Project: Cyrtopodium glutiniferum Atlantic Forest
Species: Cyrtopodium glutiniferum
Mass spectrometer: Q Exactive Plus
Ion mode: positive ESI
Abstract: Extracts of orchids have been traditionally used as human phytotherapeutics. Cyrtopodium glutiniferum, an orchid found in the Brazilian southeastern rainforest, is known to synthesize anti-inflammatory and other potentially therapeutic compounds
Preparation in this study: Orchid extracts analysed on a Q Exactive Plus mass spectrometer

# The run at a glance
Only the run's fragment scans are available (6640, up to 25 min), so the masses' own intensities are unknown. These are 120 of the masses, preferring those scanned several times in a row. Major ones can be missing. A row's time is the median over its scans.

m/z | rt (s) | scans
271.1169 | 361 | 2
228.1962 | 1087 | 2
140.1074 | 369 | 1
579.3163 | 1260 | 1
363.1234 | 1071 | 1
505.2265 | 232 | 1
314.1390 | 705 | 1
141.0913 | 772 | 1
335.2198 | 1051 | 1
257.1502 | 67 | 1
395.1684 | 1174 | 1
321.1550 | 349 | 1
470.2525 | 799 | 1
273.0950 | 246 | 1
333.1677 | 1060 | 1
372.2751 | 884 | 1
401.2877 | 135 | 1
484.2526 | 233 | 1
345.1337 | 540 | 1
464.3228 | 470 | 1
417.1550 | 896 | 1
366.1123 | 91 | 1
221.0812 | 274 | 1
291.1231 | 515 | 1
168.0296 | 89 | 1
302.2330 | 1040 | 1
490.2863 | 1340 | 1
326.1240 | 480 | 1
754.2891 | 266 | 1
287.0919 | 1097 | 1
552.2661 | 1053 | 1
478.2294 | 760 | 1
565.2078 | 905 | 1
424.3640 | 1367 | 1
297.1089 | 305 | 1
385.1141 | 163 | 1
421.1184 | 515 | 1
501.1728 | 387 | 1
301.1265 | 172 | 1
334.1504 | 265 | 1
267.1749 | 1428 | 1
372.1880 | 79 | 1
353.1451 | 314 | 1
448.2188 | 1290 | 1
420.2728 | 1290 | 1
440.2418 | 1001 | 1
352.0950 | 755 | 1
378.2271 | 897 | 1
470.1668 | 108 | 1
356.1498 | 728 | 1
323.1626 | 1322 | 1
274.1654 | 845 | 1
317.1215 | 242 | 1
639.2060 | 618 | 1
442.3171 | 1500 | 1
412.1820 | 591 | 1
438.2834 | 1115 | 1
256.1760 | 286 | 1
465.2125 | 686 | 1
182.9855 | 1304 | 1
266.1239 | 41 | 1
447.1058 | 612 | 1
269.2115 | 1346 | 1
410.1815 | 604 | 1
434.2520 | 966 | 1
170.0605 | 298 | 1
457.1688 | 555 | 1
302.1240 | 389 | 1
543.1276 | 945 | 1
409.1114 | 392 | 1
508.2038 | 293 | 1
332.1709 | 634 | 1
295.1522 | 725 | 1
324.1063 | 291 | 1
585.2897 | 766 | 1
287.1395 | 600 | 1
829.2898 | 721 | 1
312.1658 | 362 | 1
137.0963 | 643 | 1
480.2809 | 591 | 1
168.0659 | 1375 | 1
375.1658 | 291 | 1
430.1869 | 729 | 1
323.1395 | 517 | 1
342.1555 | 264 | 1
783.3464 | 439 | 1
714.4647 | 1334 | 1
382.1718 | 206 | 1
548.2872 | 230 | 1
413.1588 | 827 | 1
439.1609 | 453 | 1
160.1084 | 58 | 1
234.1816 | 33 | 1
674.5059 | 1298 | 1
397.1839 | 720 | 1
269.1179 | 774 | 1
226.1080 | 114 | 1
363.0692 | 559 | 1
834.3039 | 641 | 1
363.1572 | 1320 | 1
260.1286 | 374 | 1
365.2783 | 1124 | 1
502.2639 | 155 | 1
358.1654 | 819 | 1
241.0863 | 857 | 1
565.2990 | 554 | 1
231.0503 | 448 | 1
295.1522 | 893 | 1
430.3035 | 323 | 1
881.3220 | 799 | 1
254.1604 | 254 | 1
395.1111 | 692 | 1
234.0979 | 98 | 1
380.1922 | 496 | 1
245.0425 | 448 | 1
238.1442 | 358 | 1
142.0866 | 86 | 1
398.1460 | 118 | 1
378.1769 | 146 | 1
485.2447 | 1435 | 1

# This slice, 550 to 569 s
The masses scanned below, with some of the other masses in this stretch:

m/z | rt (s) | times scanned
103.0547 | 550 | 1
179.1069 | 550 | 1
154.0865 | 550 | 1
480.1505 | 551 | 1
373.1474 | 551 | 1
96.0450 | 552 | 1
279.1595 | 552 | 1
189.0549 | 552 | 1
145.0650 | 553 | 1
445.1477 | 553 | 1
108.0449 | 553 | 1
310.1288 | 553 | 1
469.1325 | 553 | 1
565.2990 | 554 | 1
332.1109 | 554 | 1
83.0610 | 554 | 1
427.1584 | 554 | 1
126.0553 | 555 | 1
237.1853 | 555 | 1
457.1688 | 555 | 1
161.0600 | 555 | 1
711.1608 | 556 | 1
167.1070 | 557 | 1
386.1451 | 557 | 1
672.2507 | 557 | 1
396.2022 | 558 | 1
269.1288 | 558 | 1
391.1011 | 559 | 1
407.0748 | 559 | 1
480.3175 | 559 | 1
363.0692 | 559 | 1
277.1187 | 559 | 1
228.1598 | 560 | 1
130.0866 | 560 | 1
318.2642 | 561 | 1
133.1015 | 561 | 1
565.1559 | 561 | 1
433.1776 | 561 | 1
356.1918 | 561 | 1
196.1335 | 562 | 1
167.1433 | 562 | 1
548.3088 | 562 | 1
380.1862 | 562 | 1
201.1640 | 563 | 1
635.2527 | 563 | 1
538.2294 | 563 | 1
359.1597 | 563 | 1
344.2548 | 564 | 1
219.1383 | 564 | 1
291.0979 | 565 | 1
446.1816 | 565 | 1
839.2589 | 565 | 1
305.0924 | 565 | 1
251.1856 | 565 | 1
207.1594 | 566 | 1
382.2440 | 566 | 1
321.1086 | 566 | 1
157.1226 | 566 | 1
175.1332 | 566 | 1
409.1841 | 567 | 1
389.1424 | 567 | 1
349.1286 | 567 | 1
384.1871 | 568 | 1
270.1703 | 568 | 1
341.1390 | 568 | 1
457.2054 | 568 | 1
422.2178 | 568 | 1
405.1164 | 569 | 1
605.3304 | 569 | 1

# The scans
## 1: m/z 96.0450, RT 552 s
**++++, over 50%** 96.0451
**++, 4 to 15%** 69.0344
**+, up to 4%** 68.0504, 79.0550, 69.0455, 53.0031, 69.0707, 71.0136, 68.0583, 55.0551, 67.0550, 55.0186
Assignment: Mass differences fit HCN to 69.0344, CO to 68.0504.

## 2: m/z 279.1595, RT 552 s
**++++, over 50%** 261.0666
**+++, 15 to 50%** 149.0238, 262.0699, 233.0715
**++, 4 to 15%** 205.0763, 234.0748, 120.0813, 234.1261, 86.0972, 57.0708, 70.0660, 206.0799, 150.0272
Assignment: Low-mass fragments fit 149.0238 C8H5O3+, 120.0813 C8H10N+, 86.0972 C5H12N+.

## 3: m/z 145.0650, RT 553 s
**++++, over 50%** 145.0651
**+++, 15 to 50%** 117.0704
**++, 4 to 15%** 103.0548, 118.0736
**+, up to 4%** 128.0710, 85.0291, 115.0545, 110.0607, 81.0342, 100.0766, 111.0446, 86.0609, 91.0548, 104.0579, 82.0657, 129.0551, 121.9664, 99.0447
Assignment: Likely formula C10H8O ([M+H]+, ion C10H9O+). (p = 0.83).
Possible structures for C10H8O [M+H]+ (probability):
  O=C1CC2c3ccccc3C12 (in silico) 0.08
  tricyclo[5.2.1.02,6]deca-1,6,8-trien-3-one, O=C1CCC2=C3C=CC(=C12)C3 0.05
  Naphthalene 1,2-oxide, C1=CC2OC2c2ccccc21 0.05
  other 0.82
Assigned peaks:
  145.0651 C10H9O+ precursor
  117.0704 C9H9+ loss of CO
  115.0545 C9H7+ loss of CH2O
  103.0548 C8H7+ loss of C2H2O
  91.0548 C7H7+ loss of C3H2O
  81.0342 C5H5O+ loss of C5H4

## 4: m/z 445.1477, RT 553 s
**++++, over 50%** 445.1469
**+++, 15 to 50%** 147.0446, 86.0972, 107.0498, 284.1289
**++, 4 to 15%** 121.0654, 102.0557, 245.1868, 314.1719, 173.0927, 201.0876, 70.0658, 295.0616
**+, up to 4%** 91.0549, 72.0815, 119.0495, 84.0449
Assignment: Candidate ion formulas, none certain: C19H21N6O7+ 0.14. Low-mass fragments fit 173.0927 C7H13N2O3+, 121.0654 C8H9O+, 107.0498 C7H7O+, 102.0557 C4H8NO2+, 91.0549 C7H7+, 86.0972 C5H12N+, 84.0449 C4H6NO+, 72.0815 C4H10N+, 70.0658 C4H8N+.

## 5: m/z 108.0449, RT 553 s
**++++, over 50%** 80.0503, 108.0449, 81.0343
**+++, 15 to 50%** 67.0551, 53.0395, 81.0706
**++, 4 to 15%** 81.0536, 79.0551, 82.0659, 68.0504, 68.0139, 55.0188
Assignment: Candidate ion formulas, none certain: C6H6NO+ 0.63. If C6H6NO+: assigned product ions: 81.0343 C5H5O+, 80.0503 C5H6N+, 68.0139 C3H2NO+, 55.0188 C3H3O+, 53.0395 C4H5+. Mass differences fit HCN to 81.0343, CO to 80.0503.

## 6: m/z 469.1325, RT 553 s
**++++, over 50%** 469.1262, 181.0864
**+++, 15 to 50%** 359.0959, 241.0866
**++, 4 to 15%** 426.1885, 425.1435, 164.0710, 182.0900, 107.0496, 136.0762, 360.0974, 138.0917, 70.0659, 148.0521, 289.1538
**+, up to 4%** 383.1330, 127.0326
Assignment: Mass differences fit CO2 to 425.1435. Low-mass fragments fit 138.0917 C8H12NO+, 136.0762 C8H10NO+, 107.0496 C7H7O+, 70.0659 C4H8N+.

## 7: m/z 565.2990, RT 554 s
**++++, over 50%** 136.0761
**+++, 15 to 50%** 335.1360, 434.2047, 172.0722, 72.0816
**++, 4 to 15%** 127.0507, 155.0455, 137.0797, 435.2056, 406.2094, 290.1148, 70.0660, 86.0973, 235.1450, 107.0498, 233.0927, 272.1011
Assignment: Likely formula C26H40N6O8 ([M+H]+, ion C26H41N6O8+). (p = 1.00).
Assigned peaks:
  434.2047 C20H28N5O6+
  406.2094 C19H28N5O5+
  335.1360 C15H19N4O5+
  290.1148 C14H16N3O4+
  272.1011 C9H14N5O5+
  235.1450 C13H19N2O2+
  233.0927 C12H13N2O3+
  172.0722 C6H10N3O3+
  155.0455 C6H7N2O3+
  136.0761 C8H10NO+
  127.0507 C5H7N2O2+
  107.0498 C7H7O+
  86.0973 C5H12N+
  72.0816 C4H10N+
  70.0660 C4H8N+

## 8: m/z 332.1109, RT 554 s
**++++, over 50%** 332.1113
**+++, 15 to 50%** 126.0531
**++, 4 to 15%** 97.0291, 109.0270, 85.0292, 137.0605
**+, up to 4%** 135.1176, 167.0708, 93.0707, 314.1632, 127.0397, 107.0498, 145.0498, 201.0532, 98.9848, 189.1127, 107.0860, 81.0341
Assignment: Ion formula probably C15H19NNaO6+. (p = 0.65).
Assigned peaks:
  332.1113 C15H19NNaO6+ precursor
  201.0532 C10H10NaO3+
  189.1127 C9H17O4+
  167.0708 C9H11O3+
  145.0498 C6H9O4+
  137.0605 C8H9O2+
  135.1176 C10H15+
  127.0397 C6H7O3+
  126.0531 C4H9NNaO2+
  109.0270 C4H6NaO2+
  107.0860 C8H11+
  107.0498 C7H7O+
  97.0291 C5H5O2+
  93.0707 C7H9+
  85.0292 C4H5O2+
  81.0341 C5H5O+

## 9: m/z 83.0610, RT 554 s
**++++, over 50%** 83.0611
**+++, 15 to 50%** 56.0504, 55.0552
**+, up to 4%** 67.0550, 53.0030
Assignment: Ion formula probably C4H7N2+. (p = 0.83).
Possible structures for C4H6N2 [M+H]+ (probability):
  Fomepizole, Cc1cn[nH]c1 0.09
  4-methylimidazole, Cc1cnc[nH]1 0.07
  1-Methylimidazole, Cn1ccnc1 0.05
  2-Methylimidazole, Cc1ncc[nH]1 0.04
  other 0.75
Assigned peaks:
  83.0611 C4H7N2+ precursor
  56.0504 C3H6N+ loss of HCN

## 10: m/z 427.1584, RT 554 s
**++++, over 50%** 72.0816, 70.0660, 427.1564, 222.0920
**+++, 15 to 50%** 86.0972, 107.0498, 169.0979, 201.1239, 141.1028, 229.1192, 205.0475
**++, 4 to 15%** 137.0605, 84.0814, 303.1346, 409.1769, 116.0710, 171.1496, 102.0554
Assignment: Candidate ion formulas, none certain: C16H23N6O8+ 0.12. Low-mass fragments fit 171.1496 C9H19N2O+, 169.0979 C8H13N2O2+, 141.1028 C7H13N2O+, 137.0605 C8H9O2+, 116.0710 C5H10NO2+, 107.0498 C7H7O+, 102.0554 C4H8NO2+, 86.0972 C5H12N+, 84.0814 C5H10N+, 72.0816 C4H10N+, 70.0660 C4H8N+.

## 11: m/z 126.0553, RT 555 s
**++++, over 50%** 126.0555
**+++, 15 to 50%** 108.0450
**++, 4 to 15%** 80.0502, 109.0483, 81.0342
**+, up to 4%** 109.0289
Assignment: The ion is C6H8NO2+. (p = 1.00).
Assigned peaks:
  126.0555 C6H8NO2+ precursor
  109.0289 C6H5O2+ loss of NH3
  108.0450 C6H6NO+ loss of H2O
  81.0342 C5H5O+ loss of CH3NO
  80.0502 C5H6N+ loss of CH2O2

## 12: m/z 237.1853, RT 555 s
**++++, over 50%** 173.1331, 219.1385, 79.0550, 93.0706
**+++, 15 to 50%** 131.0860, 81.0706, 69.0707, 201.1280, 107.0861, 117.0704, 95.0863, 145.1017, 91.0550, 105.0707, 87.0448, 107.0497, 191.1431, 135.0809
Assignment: Likely formula C15H24O2 ([M+H]+, ion C15H25O2+). (p = 0.89).
Assigned peaks:
  191.1431 C13H19O+ loss of C2H6O
  173.1331 C13H17+
  135.0809 C9H11O+
  117.0704 C9H9+
  107.0861 C8H11+
  107.0497 C7H7O+
  105.0707 C8H9+
  95.0863 C7H11+
  93.0706 C7H9+
  91.0550 C7H7+
  87.0448 C4H7O2+
  81.0706 C6H9+
  79.0550 C6H7+
  69.0707 C5H9+

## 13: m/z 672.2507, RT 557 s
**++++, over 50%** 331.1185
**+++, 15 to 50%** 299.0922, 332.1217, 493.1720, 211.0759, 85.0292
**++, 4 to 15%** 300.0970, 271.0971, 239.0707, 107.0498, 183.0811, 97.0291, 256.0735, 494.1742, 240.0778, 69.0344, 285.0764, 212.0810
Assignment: Likely formula C30H38O16 ([M+NH4]+, ion C30H42NO16+). (p = 0.98). Likely class: Organooxygen compounds.
Assigned peaks:
  493.1720 C24H29O11+
  331.1185 C18H19O6+
  299.0922 C17H15O5+
  285.0764 C16H13O5+
  271.0971 C16H15O4+
  239.0707 C15H11O3+
  211.0759 C14H11O2+
  183.0811 C13H11O+
  107.0498 C7H7O+
  97.0291 C5H5O2+
  85.0292 C4H5O2+
  69.0344 C4H5O+

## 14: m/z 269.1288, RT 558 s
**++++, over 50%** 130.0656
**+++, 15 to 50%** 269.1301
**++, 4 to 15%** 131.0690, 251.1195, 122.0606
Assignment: Likely formula C16H16N2O2 ([M+H]+, ion C16H17N2O2+). (p = 0.97). Likely class: Indoles and derivatives.
Assigned peaks:
  269.1301 C16H17N2O2+ precursor
  251.1195 C16H15N2O+ loss of H2O
  130.0656 C9H8N+
  122.0606 C7H8NO+

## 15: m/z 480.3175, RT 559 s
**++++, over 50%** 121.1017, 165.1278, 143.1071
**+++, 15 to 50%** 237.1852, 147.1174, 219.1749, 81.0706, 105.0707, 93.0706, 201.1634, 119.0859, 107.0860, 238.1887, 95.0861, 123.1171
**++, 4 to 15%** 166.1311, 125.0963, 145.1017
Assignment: Likely formula C23H42O9 ([M+NH4]+, ion C23H46NO9+). (p = 0.95).
Assigned peaks:
  237.1852 C15H25O2+
  219.1749 C15H23O+
  165.1278 C11H17O+
  147.1174 C11H15+
  145.1017 C11H13+
  143.1071 C8H15O2+
  125.0963 C8H13O+
  123.1171 C9H15+
  121.1017 C9H13+
  119.0859 C9H11+
  107.0860 C8H11+
  105.0707 C8H9+
  95.0861 C7H11+
  93.0706 C7H9+
  81.0706 C6H9+

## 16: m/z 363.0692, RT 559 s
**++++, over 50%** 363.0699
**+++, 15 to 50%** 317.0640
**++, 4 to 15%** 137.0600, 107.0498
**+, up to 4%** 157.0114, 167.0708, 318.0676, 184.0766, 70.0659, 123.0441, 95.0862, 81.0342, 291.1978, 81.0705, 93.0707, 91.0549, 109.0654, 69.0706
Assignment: Likely formula C15H16O9 ([M+Na]+, ion C15H16NaO9+). (p = 0.93).
Assigned peaks:
  363.0699 C15H16NaO9+ precursor
  317.0640 C14H14NaO7+ loss of CH2O2
  167.0708 C9H11O3+
  157.0114 C4H6NaO5+
  137.0600 C8H9O2+
  123.0441 C7H7O2+
  109.0654 C7H9O+
  107.0498 C7H7O+
  95.0862 C7H11+
  93.0707 C7H9+
  91.0549 C7H7+
  81.0705 C6H9+
  81.0342 C5H5O+
  69.0706 C5H9+

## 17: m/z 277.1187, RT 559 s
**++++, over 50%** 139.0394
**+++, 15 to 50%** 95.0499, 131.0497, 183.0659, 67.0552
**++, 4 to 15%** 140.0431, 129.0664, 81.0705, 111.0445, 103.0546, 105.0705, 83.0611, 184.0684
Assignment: The ion is C14H17N2O4+. (p = 0.99).
Assigned peaks:
  183.0659 C9H11O4+ loss of C5H6N2
  139.0394 C7H7O3+
  131.0497 C9H7O+
  129.0664 C5H9N2O2+
  111.0445 C6H7O2+
  105.0705 C8H9+
  103.0546 C8H7+
  95.0499 C6H7O+
  83.0611 C4H7N2+
  81.0705 C6H9+
  67.0552 C5H7+

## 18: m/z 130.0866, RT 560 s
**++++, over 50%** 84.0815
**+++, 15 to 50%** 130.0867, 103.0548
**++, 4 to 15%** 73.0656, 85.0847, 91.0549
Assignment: Likely formula C6H11NO2 ([M+H]+, ion C6H12NO2+). (p = 0.91).
Assigned peaks:
  130.0867 C6H12NO2+ precursor
  84.0815 C5H10N+ loss of CH2O2
  73.0656 C4H9O+ loss of C2H3NO

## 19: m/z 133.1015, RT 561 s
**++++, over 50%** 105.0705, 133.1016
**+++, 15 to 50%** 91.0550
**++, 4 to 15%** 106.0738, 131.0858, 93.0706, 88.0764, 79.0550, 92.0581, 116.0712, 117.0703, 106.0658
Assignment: The ion is C10H13+. (p = 1.00).
Assigned peaks:
  133.1016 C10H13+ precursor
  117.0703 C9H9+ loss of CH4
  105.0705 C8H9+ loss of C2H4
  93.0706 C7H9+ loss of C3H4
  91.0550 C7H7+ loss of C3H6
  79.0550 C6H7+ loss of C4H6

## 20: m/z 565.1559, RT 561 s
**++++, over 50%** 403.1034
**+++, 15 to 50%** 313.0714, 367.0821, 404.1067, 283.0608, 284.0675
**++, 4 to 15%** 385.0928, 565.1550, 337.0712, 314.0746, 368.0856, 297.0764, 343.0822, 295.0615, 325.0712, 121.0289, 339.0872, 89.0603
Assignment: Likely formula C26H28O14 ([M+H]+, ion C26H29O14+). (p = 1.00). Likely class: Flavonoids.
Assigned peaks:
  565.1550 C26H29O14+ precursor
  403.1034 C20H19O9+
  385.0928 C20H17O8+
  367.0821 C20H15O7+
  343.0822 C18H15O7+
  339.0872 C19H15O6+
  313.0714 C17H13O6+
  297.0764 C17H13O5+
  295.0615 C17H11O5+
  283.0608 C16H11O5+
  121.0289 C7H5O2+
  89.0603 C4H9O2+

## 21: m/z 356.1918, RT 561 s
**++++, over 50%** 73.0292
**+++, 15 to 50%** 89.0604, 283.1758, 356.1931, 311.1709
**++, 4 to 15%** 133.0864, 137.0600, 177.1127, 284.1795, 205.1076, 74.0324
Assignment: Likely formula C14H26O9 ([M+NH4]+, ion C14H30NO9+). (p = 0.80).
Possible structures for C14H26O9 [M+NH4]+ (probability):
  O=C(O)CCOCCOCCOCCOCCOCCC(=O)O 0.19
  O=COCCOCCOCCOCCOCCOCCOC=O (in silico) 0.14
  other 0.67
Assigned peaks:
  356.1931 C14H30NO9+ precursor
  311.1709 C13H27O8+ loss of CH3NO
  283.1758 C12H27O7+ loss of C2H3NO2
  205.1076 C9H17O5+
  177.1127 C8H17O4+
  137.0600 C8H9O2+
  133.0864 C6H13O3+
  89.0604 C4H9O2+
  73.0292 C3H5O2+

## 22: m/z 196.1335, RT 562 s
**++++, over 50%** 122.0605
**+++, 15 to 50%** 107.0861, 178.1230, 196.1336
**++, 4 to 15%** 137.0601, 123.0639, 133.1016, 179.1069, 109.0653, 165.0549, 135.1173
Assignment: The ion is C11H18NO2+. (p = 1.00).
Assigned peaks:
  196.1336 C11H18NO2+ precursor
  179.1069 C11H15O2+ loss of NH3
  178.1230 C11H16NO+ loss of H2O
  137.0601 C8H9O2+ loss of C3H9N
  135.1173 C10H15+ loss of CH3NO2
  133.1016 C10H13+ loss of CH5NO2
  122.0605 C7H8NO+ loss of C4H10O
  109.0653 C7H9O+ loss of C4H9NO
  107.0861 C8H11+ loss of C3H7NO2

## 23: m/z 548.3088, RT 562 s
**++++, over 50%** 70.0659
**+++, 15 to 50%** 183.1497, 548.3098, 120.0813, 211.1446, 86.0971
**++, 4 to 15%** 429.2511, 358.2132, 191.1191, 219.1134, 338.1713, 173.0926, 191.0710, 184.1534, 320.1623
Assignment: Likely formula C27H41N5O7 ([M+H]+, ion C27H42N5O7+). (p = 1.00). Likely class: Polypeptides.
Possible structures for C27H41N5O7 [M+H]+ (probability):
  CCC(C)C(NC(=O)C1CCCN1)C(=O)NC(Cc1ccccc1)C(=O)NC(C)C(=O)NC(C(=O)O)C(C)O (in silico) 0.19
  other 0.81
Assigned peaks:
  548.3098 C27H42N5O7+ precursor
  429.2511 C23H33N4O4+
  320.1623 C16H22N3O4+
  219.1134 C12H15N2O2+
  211.1446 C11H19N2O2+
  191.1191 C11H15N2O+
  191.0710 C11H11O3+
  183.1497 C10H19N2O+
  173.0926 C7H13N2O3+
  120.0813 C8H10N+
  86.0971 C5H12N+
  70.0659 C4H8N+

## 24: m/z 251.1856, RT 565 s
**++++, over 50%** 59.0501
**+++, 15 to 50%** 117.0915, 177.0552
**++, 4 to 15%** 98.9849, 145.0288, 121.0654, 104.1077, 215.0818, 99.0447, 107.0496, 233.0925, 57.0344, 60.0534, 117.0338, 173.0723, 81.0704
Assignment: Likely formula C12H26O5 ([M+H]+, ion C12H27O5+). (p = 0.96). Likely class: Organooxygen compounds.
Possible structures for C12H26O5 [M+H]+ (probability):
  Tetrapropylene glycol, CC(O)COC(C)COC(C)COC(C)CO 0.48
  CC(O)COC(C)COCC(C)OCC(C)O 0.05
  other 0.47
Assigned peaks:
  121.0654 C8H9O+
  117.0915 C6H13O2+
  107.0496 C7H7O+
  99.0447 C5H7O2+
  81.0704 C6H9+
  59.0501 C3H7O+
  57.0344 C3H5O+

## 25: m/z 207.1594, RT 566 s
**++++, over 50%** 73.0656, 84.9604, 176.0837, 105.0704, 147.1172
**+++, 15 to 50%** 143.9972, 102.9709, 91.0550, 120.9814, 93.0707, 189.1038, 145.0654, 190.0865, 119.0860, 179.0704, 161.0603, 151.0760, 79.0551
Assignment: Ion formula probably C10H23O4+. Much of the strong signal is not assigned to this ion.

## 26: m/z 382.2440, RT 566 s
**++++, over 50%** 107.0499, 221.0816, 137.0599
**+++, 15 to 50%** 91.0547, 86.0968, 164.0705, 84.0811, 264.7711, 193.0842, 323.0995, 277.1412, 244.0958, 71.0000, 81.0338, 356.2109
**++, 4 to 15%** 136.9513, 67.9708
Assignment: Low-mass fragments fit 107.0499 C7H7O+, 91.0547 C7H7+, 86.0968 C5H12N+, 84.0811 C5H10N+, 81.0338 C5H5O+.

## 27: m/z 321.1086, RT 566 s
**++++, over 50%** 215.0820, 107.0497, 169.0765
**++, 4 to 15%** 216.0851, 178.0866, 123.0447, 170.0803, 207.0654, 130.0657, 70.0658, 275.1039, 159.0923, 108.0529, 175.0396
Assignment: Likely formula C15H16N2O6 ([M+H]+, ion C15H17N2O6+). (p = 0.98). Likely class: Carboxylic acids and derivatives.
Possible structures for C15H16N2O6 [M+H]+ (probability):
  O=C(O)CC(NC(Cc1c[nH]c2ccccc12)C(=O)O)C(=O)O 0.14
  O=C(O)CC(O)C(=O)NC(Cc1c[nH]c2ccccc12)C(=O)O (in silico) 0.08
  other 0.78
Assigned peaks:
  275.1039 C14H15N2O4+ loss of CH2O2
  215.0820 C12H11N2O2+
  207.0654 C11H11O4+
  178.0866 C10H12NO2+
  175.0396 C10H7O3+
  169.0765 C11H9N2+
  159.0923 C10H11N2+
  130.0657 C9H8N+
  123.0447 C7H7O2+
  107.0497 C7H7O+
  70.0658 C4H8N+

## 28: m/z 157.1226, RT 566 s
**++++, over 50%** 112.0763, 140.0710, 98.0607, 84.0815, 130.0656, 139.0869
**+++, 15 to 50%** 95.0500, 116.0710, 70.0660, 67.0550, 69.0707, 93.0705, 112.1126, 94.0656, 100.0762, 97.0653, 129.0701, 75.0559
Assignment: Low-mass fragments fit 112.1126 C7H14N+, 112.0763 C6H10NO+, 100.0762 C5H10NO+, 98.0607 C5H8NO+, 97.0653 C6H9O+, 84.0815 C5H10N+, 69.0707 C5H9+, 67.0550 C5H7+.

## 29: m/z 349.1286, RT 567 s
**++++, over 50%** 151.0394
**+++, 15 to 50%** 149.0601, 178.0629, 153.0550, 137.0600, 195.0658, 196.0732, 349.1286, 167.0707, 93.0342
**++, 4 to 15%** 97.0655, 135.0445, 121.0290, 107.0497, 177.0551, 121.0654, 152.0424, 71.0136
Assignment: The ion is C18H21O7+. (p = 1.00).
Assigned peaks:
  349.1286 C18H21O7+ precursor
  196.0732 C10H12O4+•
  195.0658 C10H11O4+
  178.0629 C10H10O3+•
  177.0551 C10H9O3+
  167.0707 C9H11O3+
  153.0550 C8H9O3+
  151.0394 C8H7O3+
  149.0601 C9H9O2+
  137.0600 C8H9O2+
  135.0445 C8H7O2+
  121.0654 C8H9O+
  121.0290 C7H5O2+
  107.0497 C7H7O+
  97.0655 C6H9O+
  93.0342 C6H5O+
  71.0136 C3H3O2+

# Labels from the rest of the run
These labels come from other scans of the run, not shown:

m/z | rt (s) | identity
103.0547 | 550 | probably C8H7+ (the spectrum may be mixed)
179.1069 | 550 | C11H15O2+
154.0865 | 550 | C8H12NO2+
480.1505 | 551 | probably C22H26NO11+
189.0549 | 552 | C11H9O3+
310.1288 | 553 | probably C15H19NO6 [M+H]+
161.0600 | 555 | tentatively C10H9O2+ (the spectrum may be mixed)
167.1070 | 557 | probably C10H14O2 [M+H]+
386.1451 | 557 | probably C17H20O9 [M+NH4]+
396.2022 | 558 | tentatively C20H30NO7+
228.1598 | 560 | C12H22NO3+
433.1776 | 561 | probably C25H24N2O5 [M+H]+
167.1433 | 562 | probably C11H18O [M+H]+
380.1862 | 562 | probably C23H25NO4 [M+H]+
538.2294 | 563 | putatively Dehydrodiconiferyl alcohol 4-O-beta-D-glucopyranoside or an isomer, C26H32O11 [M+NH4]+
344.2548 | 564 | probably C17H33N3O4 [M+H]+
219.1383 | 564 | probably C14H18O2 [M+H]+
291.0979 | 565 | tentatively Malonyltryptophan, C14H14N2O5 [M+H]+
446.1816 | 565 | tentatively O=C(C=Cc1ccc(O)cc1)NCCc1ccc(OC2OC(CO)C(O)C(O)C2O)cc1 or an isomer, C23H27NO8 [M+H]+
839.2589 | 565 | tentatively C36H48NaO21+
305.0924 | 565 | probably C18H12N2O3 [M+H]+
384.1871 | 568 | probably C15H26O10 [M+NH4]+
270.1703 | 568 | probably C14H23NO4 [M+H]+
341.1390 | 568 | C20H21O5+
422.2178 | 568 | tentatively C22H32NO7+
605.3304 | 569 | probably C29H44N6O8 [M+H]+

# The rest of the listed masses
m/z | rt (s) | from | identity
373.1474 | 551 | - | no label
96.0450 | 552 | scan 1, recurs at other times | no label (perhaps background, or a peak's tail)
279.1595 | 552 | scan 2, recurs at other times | no label (perhaps background, or a peak's tail)
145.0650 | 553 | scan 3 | probably C10H8O [M+H]+
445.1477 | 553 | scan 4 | no label
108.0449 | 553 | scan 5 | no label
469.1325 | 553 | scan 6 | no label
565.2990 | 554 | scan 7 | probably C26H40N6O8 [M+H]+
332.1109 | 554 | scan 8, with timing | probably [M+Na]+ of the molecule that gives 310.1288 (C15H19NO6)
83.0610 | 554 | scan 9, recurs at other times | tentatively C4H7N2+ (perhaps background, or a peak's tail)
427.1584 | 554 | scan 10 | no label
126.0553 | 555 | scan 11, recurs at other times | C6H8NO2+ (perhaps background, or a peak's tail)
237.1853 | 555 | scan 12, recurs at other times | probably C15H24O2 [M+H]+ (perhaps background, or a peak's tail)
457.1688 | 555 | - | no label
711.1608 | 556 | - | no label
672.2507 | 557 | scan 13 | probably C30H38O16 [M+NH4]+
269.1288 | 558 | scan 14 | probably C16H16N2O2 [M+H]+
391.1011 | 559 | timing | probably [M+Na]+ of the molecule that gives 386.1451 (C17H20O9)
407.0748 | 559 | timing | probably [M+K]+ of the molecule that gives 386.1451 (C17H20O9)
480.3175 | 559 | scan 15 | probably C23H42O9 [M+NH4]+
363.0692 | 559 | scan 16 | probably C15H16O9 [M+Na]+
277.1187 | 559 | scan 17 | C14H17N2O4+
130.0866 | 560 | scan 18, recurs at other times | probably C6H11NO2 [M+H]+ (perhaps background, or a peak's tail)
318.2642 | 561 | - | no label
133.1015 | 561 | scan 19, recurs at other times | C10H13+ (perhaps background, or a peak's tail)
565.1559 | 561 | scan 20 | probably C26H28O14 [M+H]+
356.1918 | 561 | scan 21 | probably C14H26O9 [M+NH4]+
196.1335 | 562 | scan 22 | C11H18NO2+
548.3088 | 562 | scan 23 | probably C27H41N5O7 [M+H]+
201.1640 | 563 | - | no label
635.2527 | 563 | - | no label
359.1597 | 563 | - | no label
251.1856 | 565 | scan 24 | probably C12H26O5 [M+H]+
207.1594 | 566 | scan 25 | tentatively C10H23O4+ (the spectrum may be mixed)
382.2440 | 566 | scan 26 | no label
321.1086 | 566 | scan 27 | probably C15H16N2O6 [M+H]+
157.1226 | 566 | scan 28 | no label
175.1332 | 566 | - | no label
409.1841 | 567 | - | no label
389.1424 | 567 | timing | probably [M+Na]+ of the molecule that gives 384.1871 (C15H26O10)
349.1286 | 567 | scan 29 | C18H21O7+
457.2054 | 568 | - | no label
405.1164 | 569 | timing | probably [M+K]+ of the molecule that gives 384.1871 (C15H26O10)

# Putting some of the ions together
- At 553 s, 2 masses probably come from one molecule, C15H19NO6: 310.1288 [M+H]+ and 332.1109 [M+Na]+.
- At 557 s, 3 masses probably come from one molecule, C17H20O9: 386.1451 [M+NH4]+, 391.1011 [M+Na]+ and 407.0748 [M+K]+.
- At 568 s, 3 masses probably come from one molecule, C15H26O10: 384.1871 [M+NH4]+, 389.1424 [M+Na]+ and 405.1164 [M+K]+.